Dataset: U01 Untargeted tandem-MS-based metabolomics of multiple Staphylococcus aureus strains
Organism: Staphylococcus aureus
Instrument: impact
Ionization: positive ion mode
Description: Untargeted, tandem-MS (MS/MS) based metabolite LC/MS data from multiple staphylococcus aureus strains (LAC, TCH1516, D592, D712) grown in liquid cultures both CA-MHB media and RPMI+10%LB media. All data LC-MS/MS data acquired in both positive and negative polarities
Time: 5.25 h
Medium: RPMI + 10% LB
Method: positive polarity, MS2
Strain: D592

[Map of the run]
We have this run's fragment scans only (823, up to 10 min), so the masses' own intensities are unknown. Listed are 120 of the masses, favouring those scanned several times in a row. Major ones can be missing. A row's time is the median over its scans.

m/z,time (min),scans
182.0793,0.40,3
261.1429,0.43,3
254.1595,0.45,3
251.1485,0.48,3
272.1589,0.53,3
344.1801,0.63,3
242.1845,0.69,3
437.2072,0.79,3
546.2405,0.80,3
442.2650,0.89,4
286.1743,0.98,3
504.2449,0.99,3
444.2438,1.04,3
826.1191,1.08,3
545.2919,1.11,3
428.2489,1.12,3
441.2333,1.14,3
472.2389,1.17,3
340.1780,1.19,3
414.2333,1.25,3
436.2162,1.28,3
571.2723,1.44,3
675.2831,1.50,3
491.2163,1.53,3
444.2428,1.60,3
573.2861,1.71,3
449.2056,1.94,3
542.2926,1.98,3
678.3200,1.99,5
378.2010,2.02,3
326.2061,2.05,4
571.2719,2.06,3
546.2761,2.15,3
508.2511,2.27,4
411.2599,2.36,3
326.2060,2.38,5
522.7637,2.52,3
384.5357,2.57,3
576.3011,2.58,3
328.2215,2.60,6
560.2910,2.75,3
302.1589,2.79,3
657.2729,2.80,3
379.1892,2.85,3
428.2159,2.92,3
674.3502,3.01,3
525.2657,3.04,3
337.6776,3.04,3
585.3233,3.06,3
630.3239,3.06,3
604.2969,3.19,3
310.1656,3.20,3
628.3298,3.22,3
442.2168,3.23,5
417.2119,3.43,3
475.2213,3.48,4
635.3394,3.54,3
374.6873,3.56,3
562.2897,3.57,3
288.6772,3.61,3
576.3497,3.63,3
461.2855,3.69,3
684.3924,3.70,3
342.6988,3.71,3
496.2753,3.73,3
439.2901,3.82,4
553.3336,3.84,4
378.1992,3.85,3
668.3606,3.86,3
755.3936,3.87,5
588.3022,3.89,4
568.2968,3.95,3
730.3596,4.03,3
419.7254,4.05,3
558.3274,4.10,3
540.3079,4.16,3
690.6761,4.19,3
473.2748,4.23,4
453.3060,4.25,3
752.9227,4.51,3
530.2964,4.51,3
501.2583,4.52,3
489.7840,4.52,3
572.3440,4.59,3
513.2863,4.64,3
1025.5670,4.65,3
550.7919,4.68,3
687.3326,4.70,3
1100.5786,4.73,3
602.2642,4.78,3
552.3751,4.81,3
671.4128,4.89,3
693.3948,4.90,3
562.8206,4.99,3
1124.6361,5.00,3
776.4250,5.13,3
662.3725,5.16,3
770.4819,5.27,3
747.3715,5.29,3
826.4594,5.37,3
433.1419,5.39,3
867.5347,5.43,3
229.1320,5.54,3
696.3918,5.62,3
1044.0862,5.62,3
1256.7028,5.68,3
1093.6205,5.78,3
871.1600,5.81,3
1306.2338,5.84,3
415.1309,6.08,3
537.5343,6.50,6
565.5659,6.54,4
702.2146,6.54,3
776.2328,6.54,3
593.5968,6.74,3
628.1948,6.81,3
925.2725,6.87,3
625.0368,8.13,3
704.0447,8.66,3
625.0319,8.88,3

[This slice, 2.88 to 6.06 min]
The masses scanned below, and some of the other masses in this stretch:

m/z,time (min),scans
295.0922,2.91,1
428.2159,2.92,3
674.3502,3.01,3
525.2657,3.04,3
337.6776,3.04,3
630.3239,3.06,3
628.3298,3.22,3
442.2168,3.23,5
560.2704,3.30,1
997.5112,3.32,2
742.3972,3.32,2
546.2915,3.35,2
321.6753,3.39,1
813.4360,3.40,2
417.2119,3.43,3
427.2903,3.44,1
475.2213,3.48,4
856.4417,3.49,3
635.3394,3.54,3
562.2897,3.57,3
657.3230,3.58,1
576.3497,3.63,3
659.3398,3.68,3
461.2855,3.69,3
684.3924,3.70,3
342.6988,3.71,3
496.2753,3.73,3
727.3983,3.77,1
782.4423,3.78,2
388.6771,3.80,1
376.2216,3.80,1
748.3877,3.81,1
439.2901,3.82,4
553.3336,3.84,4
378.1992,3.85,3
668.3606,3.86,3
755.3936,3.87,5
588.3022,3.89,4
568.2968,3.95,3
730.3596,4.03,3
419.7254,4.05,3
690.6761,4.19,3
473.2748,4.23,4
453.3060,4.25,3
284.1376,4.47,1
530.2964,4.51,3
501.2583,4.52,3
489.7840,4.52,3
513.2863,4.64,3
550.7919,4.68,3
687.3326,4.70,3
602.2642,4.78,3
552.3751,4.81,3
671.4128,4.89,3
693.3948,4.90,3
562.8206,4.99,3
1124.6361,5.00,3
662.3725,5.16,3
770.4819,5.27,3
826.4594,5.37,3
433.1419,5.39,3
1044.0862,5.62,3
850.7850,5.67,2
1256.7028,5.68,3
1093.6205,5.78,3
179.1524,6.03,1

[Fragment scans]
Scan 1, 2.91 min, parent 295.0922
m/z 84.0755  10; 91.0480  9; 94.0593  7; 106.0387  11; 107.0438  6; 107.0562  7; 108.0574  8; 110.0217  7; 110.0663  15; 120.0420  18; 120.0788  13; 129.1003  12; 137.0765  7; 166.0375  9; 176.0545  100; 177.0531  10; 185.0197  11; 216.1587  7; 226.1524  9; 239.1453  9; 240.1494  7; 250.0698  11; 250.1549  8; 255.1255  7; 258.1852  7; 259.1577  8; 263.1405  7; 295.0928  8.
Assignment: [M+H-H2O]+ of C14H12N6O3; best candidate, uncertain: Pteroic acid, Nc1nc(O)c2nc(CNc3ccc(C(=O)O)cc3)cnc2n1.
Assigned peaks:
106.0387 = C5H4N3+
176.0545 = C7H6N5O+
250.0698 = C13H8N5O+ (CH3NO lost)
295.0928 = C14H11N6O2+ precursor
Candidates for C14H12N6O3 [M+H-H2O]+, with the chance of each:
Pteroic acid, Nc1nc(O)c2nc(CNc3ccc(C(=O)O)cc3)cnc2n1 0.61
other 0.39

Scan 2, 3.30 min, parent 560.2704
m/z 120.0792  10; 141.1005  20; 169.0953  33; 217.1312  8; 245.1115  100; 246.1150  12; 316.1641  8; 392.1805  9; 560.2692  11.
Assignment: [M+H]+ of C27H37N5O8; probably CC(N)C(=O)N1CCCC1C(=O)NC(Cc1ccccc1)C(=O)N1CCCC1C(=O)NC(CCC(=O)O)C(=O)O or a near isomer.
Assigned peaks:
120.0792 = C8H10N+
141.1005 = C7H13N2O+
169.0953 = C8H13N2O2+
245.1115 = C10H17N2O5+
316.1641 = C17H22N3O3+
560.2692 = C27H38N5O8+ precursor

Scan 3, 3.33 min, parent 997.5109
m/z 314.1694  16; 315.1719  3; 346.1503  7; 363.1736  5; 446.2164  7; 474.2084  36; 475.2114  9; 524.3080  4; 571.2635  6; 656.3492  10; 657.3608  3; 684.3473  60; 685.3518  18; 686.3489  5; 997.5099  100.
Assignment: Ion C46H69N12O13+, likely [M+H]+ of C46H68N12O13; structure open.
Candidates for C46H68N12O13 [M+H]+, with the chance of each:
CC(C)CC(NC(=O)C1CCCN1C(=O)C(CCC(N)=O)NC(=O)C(Cc1cnc[nH]1)NC(=O)C1CCCN1C(=O)C1CCC(=O)N1)C(=O)N1CCCC1C(=O)N1CCCC1C(=O)NC(C(=O)O)C(C)O (in silico) 0.08
CCC(C)C(NC(=O)C1CCCN1C(=O)C(CCC(N)=O)NC(=O)C(Cc1cnc[nH]1)NC(=O)C1CCCN1C(=O)C1CCC(=O)N1)C(=O)N1CCCC1C(=O)N1CCCC1C(=O)NC(C(=O)O)C(C)O (in silico) 0.03
other 0.89

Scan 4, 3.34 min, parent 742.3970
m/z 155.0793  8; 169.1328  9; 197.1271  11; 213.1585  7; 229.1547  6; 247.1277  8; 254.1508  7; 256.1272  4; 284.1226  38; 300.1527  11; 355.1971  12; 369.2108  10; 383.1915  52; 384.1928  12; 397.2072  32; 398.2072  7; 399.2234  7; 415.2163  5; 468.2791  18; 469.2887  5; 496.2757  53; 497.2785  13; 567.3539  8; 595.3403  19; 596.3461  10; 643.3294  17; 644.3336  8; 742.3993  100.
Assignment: [M+H]+ of C33H55N7O12; a weak lead is CCC(C)C(NC(=O)C(CCC(=O)O)NC(=O)CNC(=O)C1CCCN1C(=O)C(N)C(C)C)C(=O)NC(C(=O)NC(CCC(=O)O)C(=O)O)C(C)C or something close to it.
Assigned peaks:
169.1328 = C9H17N2O+
197.1271 = C10H17N2O2+
213.1585 = C11H21N2O2+
229.1547 = C11H21N2O3+
643.3294 = C28H47N6O11+ (C5H9NO lost)
742.3993 = C33H56N7O12+ precursor

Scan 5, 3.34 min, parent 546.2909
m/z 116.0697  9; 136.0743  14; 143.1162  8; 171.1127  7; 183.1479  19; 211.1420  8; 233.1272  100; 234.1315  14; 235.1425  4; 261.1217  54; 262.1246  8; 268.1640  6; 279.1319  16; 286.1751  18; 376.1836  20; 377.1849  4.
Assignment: [M+H]+ of C27H39N5O7; a weak lead is CC(N)C(=O)NC(C(=O)N1CCCC1C(=O)NC(Cc1ccc(O)cc1)C(=O)N1CCCC1C(=O)O)C(C)C or something close to it. Class: Polypeptides.
Assigned peaks:
116.0697 = C5H10NO2+
136.0743 = C8H10NO+
143.1162 = C7H15N2O+
171.1127 = C8H15N2O2+
183.1479 = C10H19N2O+
211.1420 = C11H19N2O2+
233.1272 = C13H17N2O2+
235.1425 = C13H19N2O2+
261.1217 = C14H17N2O3+
268.1640 = C13H22N3O3+
279.1319 = C14H19N2O4+
286.1751 = C13H24N3O4+

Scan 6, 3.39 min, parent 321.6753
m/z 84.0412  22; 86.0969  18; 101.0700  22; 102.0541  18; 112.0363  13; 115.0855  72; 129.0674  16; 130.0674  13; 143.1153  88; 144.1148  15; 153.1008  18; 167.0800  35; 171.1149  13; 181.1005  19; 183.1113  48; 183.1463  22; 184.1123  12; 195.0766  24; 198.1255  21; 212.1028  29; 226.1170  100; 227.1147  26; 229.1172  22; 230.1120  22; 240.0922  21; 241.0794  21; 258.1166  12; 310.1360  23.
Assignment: Fragments with one fitting formula: 115.0855 C5H11N2O+, 102.0541 C4H8NO2+, 101.0700 C4H9N2O+, 86.0969 C5H12N+. Commonly read as 86.0969 (leucine or isoleucine immonium), though other structures fit.

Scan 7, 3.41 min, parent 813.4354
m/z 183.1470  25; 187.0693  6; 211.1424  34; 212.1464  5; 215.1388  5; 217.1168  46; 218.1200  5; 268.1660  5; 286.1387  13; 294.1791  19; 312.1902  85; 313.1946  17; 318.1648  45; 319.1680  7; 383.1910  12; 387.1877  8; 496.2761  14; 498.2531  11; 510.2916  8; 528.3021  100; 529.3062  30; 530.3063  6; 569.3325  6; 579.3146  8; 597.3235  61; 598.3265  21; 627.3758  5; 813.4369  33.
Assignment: Ion C36H61N8O13+, likely [M+H]+ of C36H60N8O13; structure open.
Assigned peaks:
211.1424 = C11H19N2O2+
215.1388 = C10H19N2O3+
294.1791 = C15H24N3O3+
813.4369 = C36H61N8O13+ precursor

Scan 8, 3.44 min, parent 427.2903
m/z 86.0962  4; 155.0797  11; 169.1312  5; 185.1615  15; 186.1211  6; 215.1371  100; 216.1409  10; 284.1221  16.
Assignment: Ion C21H39N4O5+, likely [M+H]+ of C21H38N4O5; structure open. Class: Polypeptides.
Assigned peaks:
86.0962 = C5H12N+
155.0797 = C7H11N2O2+
169.1312 = C9H17N2O+
215.1371 = C10H19N2O3+
284.1221 = C12H18N3O5+
Candidates for C21H38N4O5 [M+H]+, with the chance of each:
CC(C)CC(NC(=O)C(N)C(C)C)C(=O)N1CCCC1C(=O)NC(C(=O)O)C(C)C 0.17
CCC(C)C(NC(=O)C(N)C(C)C)C(=O)N1CCCC1C(=O)NC(C(=O)O)C(C)C (in silico) 0.09
other 0.74

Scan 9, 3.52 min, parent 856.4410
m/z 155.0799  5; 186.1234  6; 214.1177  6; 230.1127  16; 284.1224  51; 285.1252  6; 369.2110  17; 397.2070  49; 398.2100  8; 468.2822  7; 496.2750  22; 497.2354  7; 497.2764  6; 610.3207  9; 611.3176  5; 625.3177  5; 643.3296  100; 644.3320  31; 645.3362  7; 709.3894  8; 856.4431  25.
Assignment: Ion C37H62N9O14+, likely [M+H]+ of C37H61N9O14; structure open. Class: Carboxylic acids and derivatives.
Assigned peaks:
155.0799 = C7H11N2O2+
186.1234 = C8H16N3O2+
214.1177 = C9H16N3O3+
856.4431 = C37H62N9O14+ precursor
Candidates for C37H61N9O14 [M+H]+, with the chance of each:
CCC(C)C(NC(=O)C(CCC(=O)O)NC(=O)CNC(=O)C1CCCN1C(=O)C(NC(=O)C(N)CC(N)=O)C(C)C)C(=O)NC(C(=O)NC(CCC(=O)O)C(=O)O)C(C)C (in silico) 0.07
CC(C)CC(NC(=O)C(CCC(=O)O)NC(=O)CNC(=O)C1CCCN1C(=O)C(NC(=O)C(N)CC(N)=O)C(C)C)C(=O)NC(C(=O)NC(CCC(=O)O)C(=O)O)C(C)C (in silico) 0.04
other 0.89

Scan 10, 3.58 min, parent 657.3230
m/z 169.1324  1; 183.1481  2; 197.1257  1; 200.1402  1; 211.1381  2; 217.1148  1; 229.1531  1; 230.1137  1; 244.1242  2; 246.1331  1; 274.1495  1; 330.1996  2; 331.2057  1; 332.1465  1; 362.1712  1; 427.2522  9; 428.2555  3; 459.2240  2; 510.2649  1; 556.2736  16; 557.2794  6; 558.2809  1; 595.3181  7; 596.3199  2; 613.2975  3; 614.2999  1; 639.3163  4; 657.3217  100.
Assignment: Ion C30H46N6NaO9+, likely [M+Na]+ of C30H46N6O9; structure open. This ion alone may not settle the call.
Assigned peaks:
169.1324 = C9H17N2O+
183.1481 = C10H19N2O+
197.1257 = C8H18N2NaO2+
200.1402 = C12H19NNa+
211.1381 = C6H19N4O4+
595.3181 = C29H44N6NaO6+ (CH2O3 lost)
657.3217 = C30H46N6NaO9+ precursor

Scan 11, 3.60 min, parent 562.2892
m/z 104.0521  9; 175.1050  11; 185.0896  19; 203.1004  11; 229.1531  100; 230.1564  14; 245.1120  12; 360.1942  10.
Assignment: Ion C24H44N5O8S+, likely [M+H]+ of C24H43N5O8S; structure open.
Assigned peaks:
104.0521 = C4H10NS+
229.1531 = C11H21N2O3+
245.1120 = C10H17N2O5+
360.1942 = C16H30N3O4S+

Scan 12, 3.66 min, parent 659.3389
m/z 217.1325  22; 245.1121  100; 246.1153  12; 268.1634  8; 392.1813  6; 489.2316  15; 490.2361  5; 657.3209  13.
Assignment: [M+H]+ of C32H46N6O9; probably CC(NC(=O)C(N)C(C)C)C(=O)N1CCCC1C(=O)NC(Cc1ccccc1)C(=O)N1CCCC1C(=O)NC(CCC(=O)O)C(=O)O or a near isomer. Class: Carboxylic acids and derivatives.
Assigned peaks:
217.1325 = C13H17N2O+
268.1634 = C13H22N3O3+

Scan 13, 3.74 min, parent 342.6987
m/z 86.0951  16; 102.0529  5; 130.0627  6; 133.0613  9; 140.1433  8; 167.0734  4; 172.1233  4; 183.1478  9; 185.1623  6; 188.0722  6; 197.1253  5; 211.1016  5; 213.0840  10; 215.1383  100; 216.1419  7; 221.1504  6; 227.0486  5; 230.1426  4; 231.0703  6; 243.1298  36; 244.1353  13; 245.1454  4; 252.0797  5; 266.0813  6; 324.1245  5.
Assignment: Fragments with one fitting formula: 140.1433 C9H18N+, 86.0951 C5H12N+. Commonly read as 86.0951 (leucine or isoleucine immonium), though other structures fit.

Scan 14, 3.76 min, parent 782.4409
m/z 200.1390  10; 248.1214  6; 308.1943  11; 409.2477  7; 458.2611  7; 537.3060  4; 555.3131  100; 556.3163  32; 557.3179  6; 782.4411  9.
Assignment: [M+H]+ of C35H59N9O11; a weak lead is CCC(C)C(NC(=O)C(N)CC(N)=O)C(=O)N1CCCC1C(=O)N1CCCC1C(=O)NC(CC(C)C)C(=O)NC(C(=O)NC(CCC(N)=O)C(=O)O)C(C)O or something close to it. Class: Polypeptides.
Assigned peaks:
200.1390 = C9H18N3O2+
782.4411 = C35H60N9O11+ precursor
Candidates for C35H59N9O11 [M+H]+, with the chance of each:
CCC(C)C(NC(=O)C(N)CC(N)=O)C(=O)N1CCCC1C(=O)N1CCCC1C(=O)NC(CC(C)C)C(=O)NC(C(=O)NC(CCC(N)=O)C(=O)O)C(C)O 0.26
other 0.74

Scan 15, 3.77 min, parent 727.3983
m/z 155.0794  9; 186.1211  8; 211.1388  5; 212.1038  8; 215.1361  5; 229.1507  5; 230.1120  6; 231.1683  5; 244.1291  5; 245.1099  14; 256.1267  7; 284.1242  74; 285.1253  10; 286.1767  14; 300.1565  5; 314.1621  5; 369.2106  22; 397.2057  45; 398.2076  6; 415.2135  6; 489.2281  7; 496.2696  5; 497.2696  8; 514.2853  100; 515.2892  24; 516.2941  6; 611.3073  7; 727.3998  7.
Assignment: Ion formula probably C32H55N8O11+.
Assigned peaks:
256.1267 = C11H18N3O4+
611.3073 = C26H43N8O9+
727.3998 = C32H55N8O11+ precursor

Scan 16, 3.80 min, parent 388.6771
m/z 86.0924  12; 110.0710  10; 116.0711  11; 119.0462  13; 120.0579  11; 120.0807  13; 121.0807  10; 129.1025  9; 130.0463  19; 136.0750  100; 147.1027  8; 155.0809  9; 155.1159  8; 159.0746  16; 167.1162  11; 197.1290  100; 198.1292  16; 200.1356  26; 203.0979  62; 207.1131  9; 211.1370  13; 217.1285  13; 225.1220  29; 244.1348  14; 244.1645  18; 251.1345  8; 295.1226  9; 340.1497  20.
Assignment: Fragments with one fitting formula: 129.1025 C6H13N2O+, 120.0807 C8H10N+, 116.0711 C5H10NO2+.

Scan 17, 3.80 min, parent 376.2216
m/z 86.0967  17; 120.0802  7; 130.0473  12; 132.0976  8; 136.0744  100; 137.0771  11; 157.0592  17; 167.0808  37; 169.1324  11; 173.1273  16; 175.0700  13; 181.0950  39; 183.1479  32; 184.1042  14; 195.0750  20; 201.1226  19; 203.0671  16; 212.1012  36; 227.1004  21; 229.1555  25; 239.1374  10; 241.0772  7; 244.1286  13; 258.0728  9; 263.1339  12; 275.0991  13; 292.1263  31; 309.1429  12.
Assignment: Ion formula probably C20H30N3O4+. This scan alone may not settle the call.
Assigned peaks:
86.0967 = C5H12N+
120.0802 = C8H10N+
136.0744 = C8H10NO+
157.0592 = C6H9N2O3+
167.0808 = C8H11N2O2+
169.1324 = C9H17N2O+
173.1273 = C8H17N2O2+
175.0700 = C6H11N2O4+
181.0950 = C9H13N2O2+
183.1479 = C10H19N2O+
195.0750 = C9H11N2O3+
201.1226 = C9H17N2O3+
212.1012 = C9H14N3O3+
227.1004 = C10H15N2O4+
239.1374 = C12H19N2O3+
244.1286 = C10H18N3O4+
275.0991 = C14H15N2O4+
292.1263 = C14H18N3O4+ (C6H12 lost)
Candidates for C20H29N3O4 [M+H]+, with the chance of each:
Phe-Pro-Ile, CCC(C)C(NC(=O)C1CCCN1C(=O)C(N)Cc1ccccc1)C(=O)O 0.17
CC(C)C(NC(=O)C1CCN(C(=O)C(N)Cc2ccccc2)CC1)C(=O)O 0.05
other 0.78

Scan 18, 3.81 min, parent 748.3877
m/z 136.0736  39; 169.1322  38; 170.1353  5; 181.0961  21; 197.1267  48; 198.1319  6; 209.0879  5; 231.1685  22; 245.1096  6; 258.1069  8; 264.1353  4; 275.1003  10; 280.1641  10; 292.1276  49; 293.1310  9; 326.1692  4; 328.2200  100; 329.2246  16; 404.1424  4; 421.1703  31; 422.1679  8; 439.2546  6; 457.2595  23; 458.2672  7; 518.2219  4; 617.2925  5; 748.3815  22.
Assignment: [M+H]+ of C35H53N7O11; a weak lead is CC(C)CC(NC(=O)C(NC(=O)C1CCCN1C(=O)C(CCC(=O)O)NC(=O)C(CCC(N)=O)NC(=O)C(N)Cc1ccc(O)cc1)C(C)C)C(=O)O or something close to it. Class: Carboxylic acids and derivatives.
Assigned peaks:
169.1322 = C9H17N2O+
181.0961 = C9H13N2O2+
197.1267 = C10H17N2O2+
209.0879 = C5H13N4O5+
231.1685 = C11H23N2O3+
245.1096 = C5H17N4O7+
280.1641 = C14H22N3O3+
748.3815 = C35H54N7O11+ precursor

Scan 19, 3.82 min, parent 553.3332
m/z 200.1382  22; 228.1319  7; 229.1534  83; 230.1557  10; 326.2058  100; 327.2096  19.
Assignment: [M+H]+ of C26H44N6O7; a weak lead is CCC(C)C(NC(=O)C(N)CC(N)=O)C(=O)N1CCCC1C(=O)N1CCCC1C(=O)NC(CC(C)C)C(=O)O or something close to it. Class: Polypeptides.
Assigned peaks:
200.1382 = C9H18N3O2+
229.1534 = C11H21N2O3+
326.2058 = C16H28N3O4+

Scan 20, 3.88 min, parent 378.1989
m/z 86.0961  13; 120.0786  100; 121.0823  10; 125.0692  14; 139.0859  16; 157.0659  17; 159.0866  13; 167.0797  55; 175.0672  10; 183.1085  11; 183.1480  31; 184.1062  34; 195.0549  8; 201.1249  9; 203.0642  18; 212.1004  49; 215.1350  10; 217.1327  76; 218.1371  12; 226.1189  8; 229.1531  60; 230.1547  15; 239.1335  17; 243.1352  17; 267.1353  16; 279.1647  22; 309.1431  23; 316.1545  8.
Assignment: Ion formula probably C19H28N3O5+. This scan alone may not settle the call.
Assigned peaks:
86.0961 = C5H12N+
125.0692 = C6H9N2O+
139.0859 = C7H11N2O+
167.0797 = C8H11N2O2+
183.1480 = C10H19N2O+
184.1062 = C8H14N3O2+
195.0549 = C12H7N2O+
203.0642 = C7H11N2O5+
212.1004 = C9H14N3O3+
217.1327 = C13H17N2O+
229.1531 = C11H21N2O3+
309.1431 = C15H21N2O5+ (C4H7N lost)
316.1545 = C18H22NO4+ (CH6N2O lost)

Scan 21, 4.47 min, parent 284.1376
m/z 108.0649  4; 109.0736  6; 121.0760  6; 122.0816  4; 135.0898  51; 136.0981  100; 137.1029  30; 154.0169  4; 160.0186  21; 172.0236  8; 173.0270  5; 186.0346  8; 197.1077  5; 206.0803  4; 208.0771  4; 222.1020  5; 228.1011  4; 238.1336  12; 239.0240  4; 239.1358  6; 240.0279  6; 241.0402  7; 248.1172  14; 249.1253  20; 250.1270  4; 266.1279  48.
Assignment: Ion formula probably C16H18N3O2+.
Assigned peaks:
121.0760 = C7H9N2+
135.0898 = C8H11N2+
197.1077 = C13H13N2+ (C3H5NO2 lost)
222.1020 = C14H12N3+ (C2H6O2 lost)
228.1011 = C14H14NO2+ (C2H4N2 lost)
238.1336 = C15H16N3+ (CH2O2 lost)
248.1172 = C16H14N3+ (2 H2O lost)
266.1279 = C16H16N3O+ (H2O lost)

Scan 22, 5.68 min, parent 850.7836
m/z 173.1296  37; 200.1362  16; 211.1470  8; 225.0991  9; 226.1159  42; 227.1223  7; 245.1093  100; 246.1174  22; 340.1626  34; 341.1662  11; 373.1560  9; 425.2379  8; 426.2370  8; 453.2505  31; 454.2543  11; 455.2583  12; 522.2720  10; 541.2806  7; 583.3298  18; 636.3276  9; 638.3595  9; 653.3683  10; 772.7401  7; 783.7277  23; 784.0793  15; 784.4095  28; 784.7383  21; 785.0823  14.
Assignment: Ion formula probably C53H104NO6+. Much of the strong signal is not assigned to this ion.

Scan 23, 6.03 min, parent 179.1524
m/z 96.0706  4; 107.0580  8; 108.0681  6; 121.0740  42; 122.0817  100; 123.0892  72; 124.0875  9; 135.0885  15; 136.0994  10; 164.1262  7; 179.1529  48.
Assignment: Neutral losses: C4H8 to 123.0892.

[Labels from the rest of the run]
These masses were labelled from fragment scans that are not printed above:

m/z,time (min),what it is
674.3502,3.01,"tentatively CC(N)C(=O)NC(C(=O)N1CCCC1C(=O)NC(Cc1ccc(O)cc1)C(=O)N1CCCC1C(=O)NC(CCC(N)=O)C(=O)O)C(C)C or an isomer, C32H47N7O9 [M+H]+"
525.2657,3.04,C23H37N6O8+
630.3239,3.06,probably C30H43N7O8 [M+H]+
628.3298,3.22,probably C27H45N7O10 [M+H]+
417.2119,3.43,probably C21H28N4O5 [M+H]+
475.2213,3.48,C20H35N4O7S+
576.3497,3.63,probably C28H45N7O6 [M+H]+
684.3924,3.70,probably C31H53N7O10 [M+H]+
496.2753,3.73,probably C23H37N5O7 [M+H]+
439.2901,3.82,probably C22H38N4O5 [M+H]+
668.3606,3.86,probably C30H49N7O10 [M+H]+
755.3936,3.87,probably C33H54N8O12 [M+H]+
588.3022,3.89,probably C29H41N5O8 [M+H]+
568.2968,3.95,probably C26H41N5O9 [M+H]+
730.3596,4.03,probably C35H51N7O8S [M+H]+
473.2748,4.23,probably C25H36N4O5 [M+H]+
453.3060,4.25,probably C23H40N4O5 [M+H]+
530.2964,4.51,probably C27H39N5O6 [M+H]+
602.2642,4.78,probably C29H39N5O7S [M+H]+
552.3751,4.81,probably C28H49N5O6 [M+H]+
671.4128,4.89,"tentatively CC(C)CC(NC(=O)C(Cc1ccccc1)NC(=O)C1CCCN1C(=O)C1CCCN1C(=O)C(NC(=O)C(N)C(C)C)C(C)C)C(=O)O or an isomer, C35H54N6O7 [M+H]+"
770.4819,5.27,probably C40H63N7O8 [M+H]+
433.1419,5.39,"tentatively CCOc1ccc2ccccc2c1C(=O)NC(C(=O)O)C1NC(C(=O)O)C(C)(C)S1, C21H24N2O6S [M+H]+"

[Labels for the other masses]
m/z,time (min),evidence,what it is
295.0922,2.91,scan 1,"tentatively Pteroic acid, C14H12N6O3 [M+H-H2O]+"
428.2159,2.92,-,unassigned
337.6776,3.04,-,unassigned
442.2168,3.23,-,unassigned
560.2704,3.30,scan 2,"likely CC(N)C(=O)N1CCCC1C(=O)NC(Cc1ccccc1)C(=O)N1CCCC1C(=O)NC(CCC(=O)O)C(=O)O or an isomer, C27H37N5O8 [M+H]+"
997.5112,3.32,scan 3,probably C46H68N12O13 [M+H]+
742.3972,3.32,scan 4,"tentatively CCC(C)C(NC(=O)C(CCC(=O)O)NC(=O)CNC(=O)C1CCCN1C(=O)C(N)C(C)C)C(=O)NC(C(=O)NC(CCC(=O)O)C(=O)O)C(C)C or an isomer, C33H55N7O12 [M+H]+"
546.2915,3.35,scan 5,"tentatively CC(N)C(=O)NC(C(=O)N1CCCC1C(=O)NC(Cc1ccc(O)cc1)C(=O)N1CCCC1C(=O)O)C(C)C or an isomer, C27H39N5O7 [M+H]+"
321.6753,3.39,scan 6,unassigned
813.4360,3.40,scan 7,probably C36H60N8O13 [M+H]+
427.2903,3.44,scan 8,probably C21H38N4O5 [M+H]+
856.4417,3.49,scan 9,probably C37H61N9O14 [M+H]+
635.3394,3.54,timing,probably [M+H]+ of the molecule that gives 657.3230 (C30H46N6O9)
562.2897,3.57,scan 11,probably C24H43N5O8S [M+H]+
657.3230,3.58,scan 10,probably C30H46N6O9 [M+Na]+
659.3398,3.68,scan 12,"likely CC(NC(=O)C(N)C(C)C)C(=O)N1CCCC1C(=O)NC(Cc1ccccc1)C(=O)N1CCCC1C(=O)NC(CCC(=O)O)C(=O)O or an isomer, C32H46N6O9 [M+H]+"
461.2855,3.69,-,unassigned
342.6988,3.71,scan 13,unassigned
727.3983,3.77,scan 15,tentatively C32H55N8O11+
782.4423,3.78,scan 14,"tentatively CCC(C)C(NC(=O)C(N)CC(N)=O)C(=O)N1CCCC1C(=O)N1CCCC1C(=O)NC(CC(C)C)C(=O)NC(C(=O)NC(CCC(N)=O)C(=O)O)C(C)O or an isomer, C35H59N9O11 [M+H]+"
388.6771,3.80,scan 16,unassigned
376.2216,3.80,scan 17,tentatively C20H30N3O4+
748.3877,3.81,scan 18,"tentatively CC(C)CC(NC(=O)C(NC(=O)C1CCCN1C(=O)C(CCC(=O)O)NC(=O)C(CCC(N)=O)NC(=O)C(N)Cc1ccc(O)cc1)C(C)C)C(=O)O or an isomer, C35H53N7O11 [M+H]+"
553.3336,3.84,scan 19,"tentatively CCC(C)C(NC(=O)C(N)CC(N)=O)C(=O)N1CCCC1C(=O)N1CCCC1C(=O)NC(CC(C)C)C(=O)O or an isomer, C26H44N6O7 [M+H]+"
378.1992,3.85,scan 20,tentatively C19H28N3O5+
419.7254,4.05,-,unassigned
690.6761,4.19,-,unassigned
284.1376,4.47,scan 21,tentatively C16H18N3O2+
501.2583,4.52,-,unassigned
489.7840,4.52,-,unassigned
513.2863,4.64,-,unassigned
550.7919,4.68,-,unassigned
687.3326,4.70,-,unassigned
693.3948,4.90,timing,probably [M+Na]+ of the molecule that gives 671.4128 (C35H54N6O7)
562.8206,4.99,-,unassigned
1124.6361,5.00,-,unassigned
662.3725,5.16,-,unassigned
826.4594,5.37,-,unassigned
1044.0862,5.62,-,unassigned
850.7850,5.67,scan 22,tentatively C53H104NO6+ (the spectrum may be mixed)
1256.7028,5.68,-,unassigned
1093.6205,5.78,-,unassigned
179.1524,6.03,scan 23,unassigned

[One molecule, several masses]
- At 3.58 min, 2 masses probably come from one molecule, C30H46N6O9: 657.3230 [M+Na]+ and 635.3394 [M+H]+.
- At 4.89 min, 2 masses probably come from one molecule, tentatively CC(C)CC(NC(=O)C(Cc1ccccc1)NC(=O)C1CCCN1C(=O)C1CCCN1C(=O)C(NC(=O)C(N)C(C)C)C(C)C)C(=O)O or an isomer (C35H54N6O7): 671.4128 [M+H]+ and 693.3948 [M+Na]+.